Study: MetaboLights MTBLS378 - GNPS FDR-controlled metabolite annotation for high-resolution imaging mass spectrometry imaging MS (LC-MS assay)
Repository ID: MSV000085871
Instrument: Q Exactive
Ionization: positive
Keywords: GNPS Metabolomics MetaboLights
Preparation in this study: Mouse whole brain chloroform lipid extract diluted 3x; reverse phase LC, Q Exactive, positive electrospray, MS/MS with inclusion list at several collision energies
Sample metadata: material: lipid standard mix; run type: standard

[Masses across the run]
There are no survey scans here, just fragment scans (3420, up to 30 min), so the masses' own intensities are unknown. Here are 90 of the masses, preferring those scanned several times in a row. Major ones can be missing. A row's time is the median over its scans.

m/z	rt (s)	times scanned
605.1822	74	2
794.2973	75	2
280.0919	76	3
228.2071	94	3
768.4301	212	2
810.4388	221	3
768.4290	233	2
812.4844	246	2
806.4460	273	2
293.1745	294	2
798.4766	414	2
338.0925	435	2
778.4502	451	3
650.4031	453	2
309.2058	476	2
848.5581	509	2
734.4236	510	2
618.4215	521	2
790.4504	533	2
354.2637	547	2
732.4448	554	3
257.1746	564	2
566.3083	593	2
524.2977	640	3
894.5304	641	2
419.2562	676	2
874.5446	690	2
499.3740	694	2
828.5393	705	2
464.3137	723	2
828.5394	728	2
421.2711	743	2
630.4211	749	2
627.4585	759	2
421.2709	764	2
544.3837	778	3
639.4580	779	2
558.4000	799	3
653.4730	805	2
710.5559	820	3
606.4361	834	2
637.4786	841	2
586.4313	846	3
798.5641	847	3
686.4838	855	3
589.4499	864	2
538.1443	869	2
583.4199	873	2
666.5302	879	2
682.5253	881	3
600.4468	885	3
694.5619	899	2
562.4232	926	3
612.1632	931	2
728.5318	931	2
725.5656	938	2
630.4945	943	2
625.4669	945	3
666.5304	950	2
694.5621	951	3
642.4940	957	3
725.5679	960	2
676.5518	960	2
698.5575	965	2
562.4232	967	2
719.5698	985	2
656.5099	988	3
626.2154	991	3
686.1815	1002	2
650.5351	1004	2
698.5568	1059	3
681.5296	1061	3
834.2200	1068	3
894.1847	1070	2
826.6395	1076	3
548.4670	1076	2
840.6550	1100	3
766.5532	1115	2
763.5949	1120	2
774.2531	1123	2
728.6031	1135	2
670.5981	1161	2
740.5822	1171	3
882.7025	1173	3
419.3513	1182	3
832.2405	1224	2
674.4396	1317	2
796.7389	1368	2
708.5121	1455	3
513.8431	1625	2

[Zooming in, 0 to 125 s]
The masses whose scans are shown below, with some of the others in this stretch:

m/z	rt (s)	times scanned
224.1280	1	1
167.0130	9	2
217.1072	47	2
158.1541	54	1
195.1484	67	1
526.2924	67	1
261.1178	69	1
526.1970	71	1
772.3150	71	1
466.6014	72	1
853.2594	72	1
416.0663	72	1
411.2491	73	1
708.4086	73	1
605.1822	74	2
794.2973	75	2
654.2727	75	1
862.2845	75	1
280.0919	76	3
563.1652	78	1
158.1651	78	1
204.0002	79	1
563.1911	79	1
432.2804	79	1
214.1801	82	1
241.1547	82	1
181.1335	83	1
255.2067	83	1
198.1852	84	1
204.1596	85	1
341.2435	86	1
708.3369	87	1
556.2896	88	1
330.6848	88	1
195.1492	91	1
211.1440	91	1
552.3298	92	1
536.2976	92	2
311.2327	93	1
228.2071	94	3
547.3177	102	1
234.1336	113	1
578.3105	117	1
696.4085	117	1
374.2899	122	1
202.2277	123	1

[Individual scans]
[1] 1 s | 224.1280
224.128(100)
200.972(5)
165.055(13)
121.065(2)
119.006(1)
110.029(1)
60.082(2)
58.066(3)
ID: Best ion formula, uncertain: C12H18NO3+. This scan alone may not settle the call.
Peaks: 58.066: C3H8N+; 60.082: C3H10N+; 121.065: C8H9O+; 165.055: C9H9O3+; 224.128: precursor

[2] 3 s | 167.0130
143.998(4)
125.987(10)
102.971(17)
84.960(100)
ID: Probably not a sample metabolite as such: calcium adduct ion, CaC5H7N2O2+.

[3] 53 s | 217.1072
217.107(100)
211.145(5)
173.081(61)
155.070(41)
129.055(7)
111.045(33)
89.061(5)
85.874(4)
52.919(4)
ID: Tentatively Lactone G (AA-DEG), O=C1CCCCC(=O)OCCOCCO1 (C10H16O5, [M+H]+). This scan alone may not settle the call.
Ranked candidates for C10H16O5 [M+H]+: 0.52 Lactone G (AA-DEG), O=C1CCCCC(=O)OCCOCCO1; 0.48 other
Peaks: 89.061: C4H9O2+; 111.045: C6H7O2+; 129.055: C6H9O3+; 155.070: C8H11O3+; 173.081: C8H13O4+; 217.107: precursor

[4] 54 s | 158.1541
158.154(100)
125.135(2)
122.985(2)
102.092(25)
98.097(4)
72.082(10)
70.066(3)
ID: C9H20NO+; most likely C9H19NO as [M+H]+. No structure assigned.
Ranked candidates for C9H19NO [M+H]+: 0.14 N,N-dibutylformamide, CCCCN(C=O)CCCC; 0.04 3-methyl-N-(2-methylpropyl)butanamide, CC(C)CNC(=O)CC(C)C; 0.82 other
Peaks: 70.066: C4H8N+; 72.082: C4H10N+; 98.097: C6H12N+; 102.092: C5H12NO+; 158.154: precursor

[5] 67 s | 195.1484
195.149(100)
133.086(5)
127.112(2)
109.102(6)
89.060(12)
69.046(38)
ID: By mass alone: 127.112 C8H15O+, 109.102 C8H13+, 69.046 C3H5N2+. No formula scored well. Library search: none.

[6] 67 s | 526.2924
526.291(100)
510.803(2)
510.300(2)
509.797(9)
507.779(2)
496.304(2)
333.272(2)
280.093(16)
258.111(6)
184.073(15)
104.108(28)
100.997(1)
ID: By mass alone: 104.108 C5H14NO+. Commonly read as 104.108 (choline), though other structures fit. Ranked ion formulas (unconfirmed): C25H46NNaO7P+, score 0.35. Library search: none.

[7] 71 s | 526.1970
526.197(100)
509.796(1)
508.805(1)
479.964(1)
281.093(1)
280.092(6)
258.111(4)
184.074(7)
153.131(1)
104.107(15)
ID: By mass alone: 104.107 C5H14NO+. Commonly read as 104.107 (choline), though other structures fit. Ranked ion formulas (unconfirmed): C23H33N3O9P+, score 0.20. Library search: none.

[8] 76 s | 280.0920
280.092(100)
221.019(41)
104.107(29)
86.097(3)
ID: Best structure, with high confidence: Glycero-3-phosphocholine, C[N+](C)(C)CCOP(=O)([O-])OCC(O)CO (C8H20NO6P, [M+Na]+). Likely class: Glycerophospholipids.
Ranked candidates for C8H20NO6P [M+Na]+: 0.98 Glycero-3-phosphocholine, C[N+](C)(C)CCOP(=O)([O-])OCC(O)CO; 0.02 other
Peaks: 86.097: C5H12N+; 104.107: C5H14NO+ choline; 221.019: C5H11NaO6P+ from *CCOP(=O)([O-])OCC(O)CO; 280.092: precursor

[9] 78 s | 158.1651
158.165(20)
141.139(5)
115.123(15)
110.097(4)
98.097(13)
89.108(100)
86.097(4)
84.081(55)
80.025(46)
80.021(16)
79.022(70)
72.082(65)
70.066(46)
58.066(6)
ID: C8H20N3+; most likely C8H19N3 as [M+H]+. No structure assigned. Likely class: Organonitrogen compounds.
Ranked candidates for C8H19N3 [M+H]+: 0.15 NCC=CCNCCCCN (in silico); 0.03 CNCCCNCC=CCN (in silico); 0.82 other
Peaks: 58.066: C3H8N+; 70.066: C4H8N+; 72.082: C4H10N+; 84.081: C5H10N+; 89.108: C4H13N2+; 98.097: C6H12N+; 115.123: C6H15N2+; 141.139: C8H17N2+; 158.165: precursor

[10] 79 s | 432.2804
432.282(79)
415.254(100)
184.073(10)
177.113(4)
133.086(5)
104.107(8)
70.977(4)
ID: [M+NH4]+ of C18H38O10, probably Nonaethylene glycol, OCCOCCOCCOCCOCCOCCOCCOCCOCCO.
Ranked candidates for C18H38O10 [M+NH4]+: 0.85 Nonaethylene glycol, OCCOCCOCCOCCOCCOCCOCCOCCOCCO; 0.15 other
Peaks: 133.086: C6H13O3+ from *CCOCCOCCO; 415.254: C18H39O10+; 432.282: precursor

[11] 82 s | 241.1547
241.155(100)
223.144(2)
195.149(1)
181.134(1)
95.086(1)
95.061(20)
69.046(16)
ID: Mass differences fit H2O to 223.144. By mass alone: 95.061 C5H7N2+. No formula scored well. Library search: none.

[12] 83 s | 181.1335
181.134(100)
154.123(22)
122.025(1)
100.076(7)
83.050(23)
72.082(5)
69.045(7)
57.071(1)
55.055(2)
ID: The ion is C10H17N2O+.
Peaks: 55.055: C4H7+; 57.071: C4H9+; 69.045: C3H5N2+; 72.082: C4H10N+; 83.050: C5H7O+; 100.076: C5H10NO+; 154.123: C9H16NO+; 181.134: precursor

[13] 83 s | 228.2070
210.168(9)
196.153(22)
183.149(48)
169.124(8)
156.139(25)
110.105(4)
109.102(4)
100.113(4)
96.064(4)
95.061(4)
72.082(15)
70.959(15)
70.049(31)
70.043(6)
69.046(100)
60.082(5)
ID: Best ion formula, uncertain: C12H26N3O+. This scan alone may not settle the call.
Peaks: 60.082: C3H10N+; 69.046: C3H5N2+; 72.082: C4H10N+; 95.061: C5H7N2+; 156.139: C9H18NO+; 183.149: C10H19N2O+

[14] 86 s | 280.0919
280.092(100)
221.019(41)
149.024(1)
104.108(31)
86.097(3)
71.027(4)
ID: Best structure, with high confidence: Glycero-3-phosphocholine, C[N+](C)(C)CCOP(=O)([O-])OCC(O)CO (C8H20NO6P, [M+Na]+). Likely class: Glycerophospholipids.
Ranked candidates for C8H20NO6P [M+Na]+: 0.98 Glycero-3-phosphocholine, C[N+](C)(C)CCOP(=O)([O-])OCC(O)CO; 0.02 other
Peaks: 86.097: C5H12N+; 104.108: C5H14NO+ choline; 221.019: C5H11NaO6P+ from *CCOP(=O)([O-])OCC(O)CO; 280.092: precursor

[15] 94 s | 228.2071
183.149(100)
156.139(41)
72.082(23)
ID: The ion is C12H26N3O+.
Peaks: 72.082: C4H10N+; 156.139: C9H18NO+; 183.149: C10H19N2O+

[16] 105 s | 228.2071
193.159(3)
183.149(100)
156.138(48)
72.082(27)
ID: The ion is C12H26N3O+.
Peaks: 72.082: C4H10N+; 156.138: C9H18NO+; 183.149: C10H19N2O+

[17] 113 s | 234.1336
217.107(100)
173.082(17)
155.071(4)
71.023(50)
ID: Best ion formula, uncertain: C10H20NO5+. This scan alone may not settle the call.
Ranked candidates for C10H16O5 [M+NH4]+: 0.17 Lactone G (AA-DEG), O=C1CCCCC(=O)OCCOCCO1; 0.83 other
Peaks: 155.071: C8H11O3+; 173.082: C8H13O4+; 217.107: C10H17O5+

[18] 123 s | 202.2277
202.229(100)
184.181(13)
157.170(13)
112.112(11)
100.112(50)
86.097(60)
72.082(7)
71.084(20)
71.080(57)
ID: Tentatively 2,6,10-Trimethyl-2,6,10-triazaundecane, CN(C)CCCN(C)CCCN(C)C (C11H27N3, [M+H]+). This scan alone may not settle the call.
Ranked candidates for C11H27N3 [M+H]+: 0.52 2,6,10-Trimethyl-2,6,10-triazaundecane, CN(C)CCCN(C)CCCN(C)C; 0.48 other
Peaks: 86.097: C5H12N+; 100.112: C6H14N+; 157.170: C9H21N2+; 202.229: precursor

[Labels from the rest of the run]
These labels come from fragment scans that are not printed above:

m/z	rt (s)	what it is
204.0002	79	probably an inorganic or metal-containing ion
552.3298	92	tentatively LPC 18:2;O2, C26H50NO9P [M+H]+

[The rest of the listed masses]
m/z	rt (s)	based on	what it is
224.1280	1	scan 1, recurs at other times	tentatively C12H18NO3+ (perhaps background, or a peak's tail)
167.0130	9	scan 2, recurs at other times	probably a calcium adduct ion (perhaps background, or a peak's tail)
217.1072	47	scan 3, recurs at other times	tentatively Lactone G (AA-DEG), C10H16O5 [M+H]+, usually a lab contaminant (perhaps background, or a peak's tail)
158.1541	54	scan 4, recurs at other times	probably C9H19NO [M+H]+ (perhaps background, or a peak's tail)
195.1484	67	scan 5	unknown
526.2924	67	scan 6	unknown
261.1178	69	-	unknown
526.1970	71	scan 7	unknown
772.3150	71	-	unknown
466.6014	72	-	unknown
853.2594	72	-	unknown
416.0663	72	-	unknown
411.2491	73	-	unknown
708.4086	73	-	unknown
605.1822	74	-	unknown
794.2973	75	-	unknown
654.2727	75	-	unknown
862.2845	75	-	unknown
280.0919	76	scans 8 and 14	Glycero-3-phosphocholine, C8H20NO6P [M+Na]+
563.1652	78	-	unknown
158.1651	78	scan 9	probably C8H19N3 [M+H]+
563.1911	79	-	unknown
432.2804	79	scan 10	likely Nonaethylene glycol, C18H38O10 [M+NH4]+, usually a lab contaminant
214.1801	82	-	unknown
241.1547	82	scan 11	unknown
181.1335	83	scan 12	C10H17N2O+
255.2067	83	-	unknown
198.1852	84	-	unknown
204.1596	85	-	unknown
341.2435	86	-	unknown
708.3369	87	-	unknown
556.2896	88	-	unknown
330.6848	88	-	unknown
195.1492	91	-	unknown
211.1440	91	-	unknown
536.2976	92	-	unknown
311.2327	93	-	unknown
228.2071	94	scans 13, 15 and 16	tentatively C12H26N3O+
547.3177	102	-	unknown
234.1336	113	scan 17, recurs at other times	tentatively C10H20NO5+ (perhaps background, or a peak's tail)
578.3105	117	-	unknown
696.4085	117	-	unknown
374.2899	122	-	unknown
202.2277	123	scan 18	tentatively 2,6,10-Trimethyl-2,6,10-triazaundecane, C11H27N3 [M+H]+, usually a lab contaminant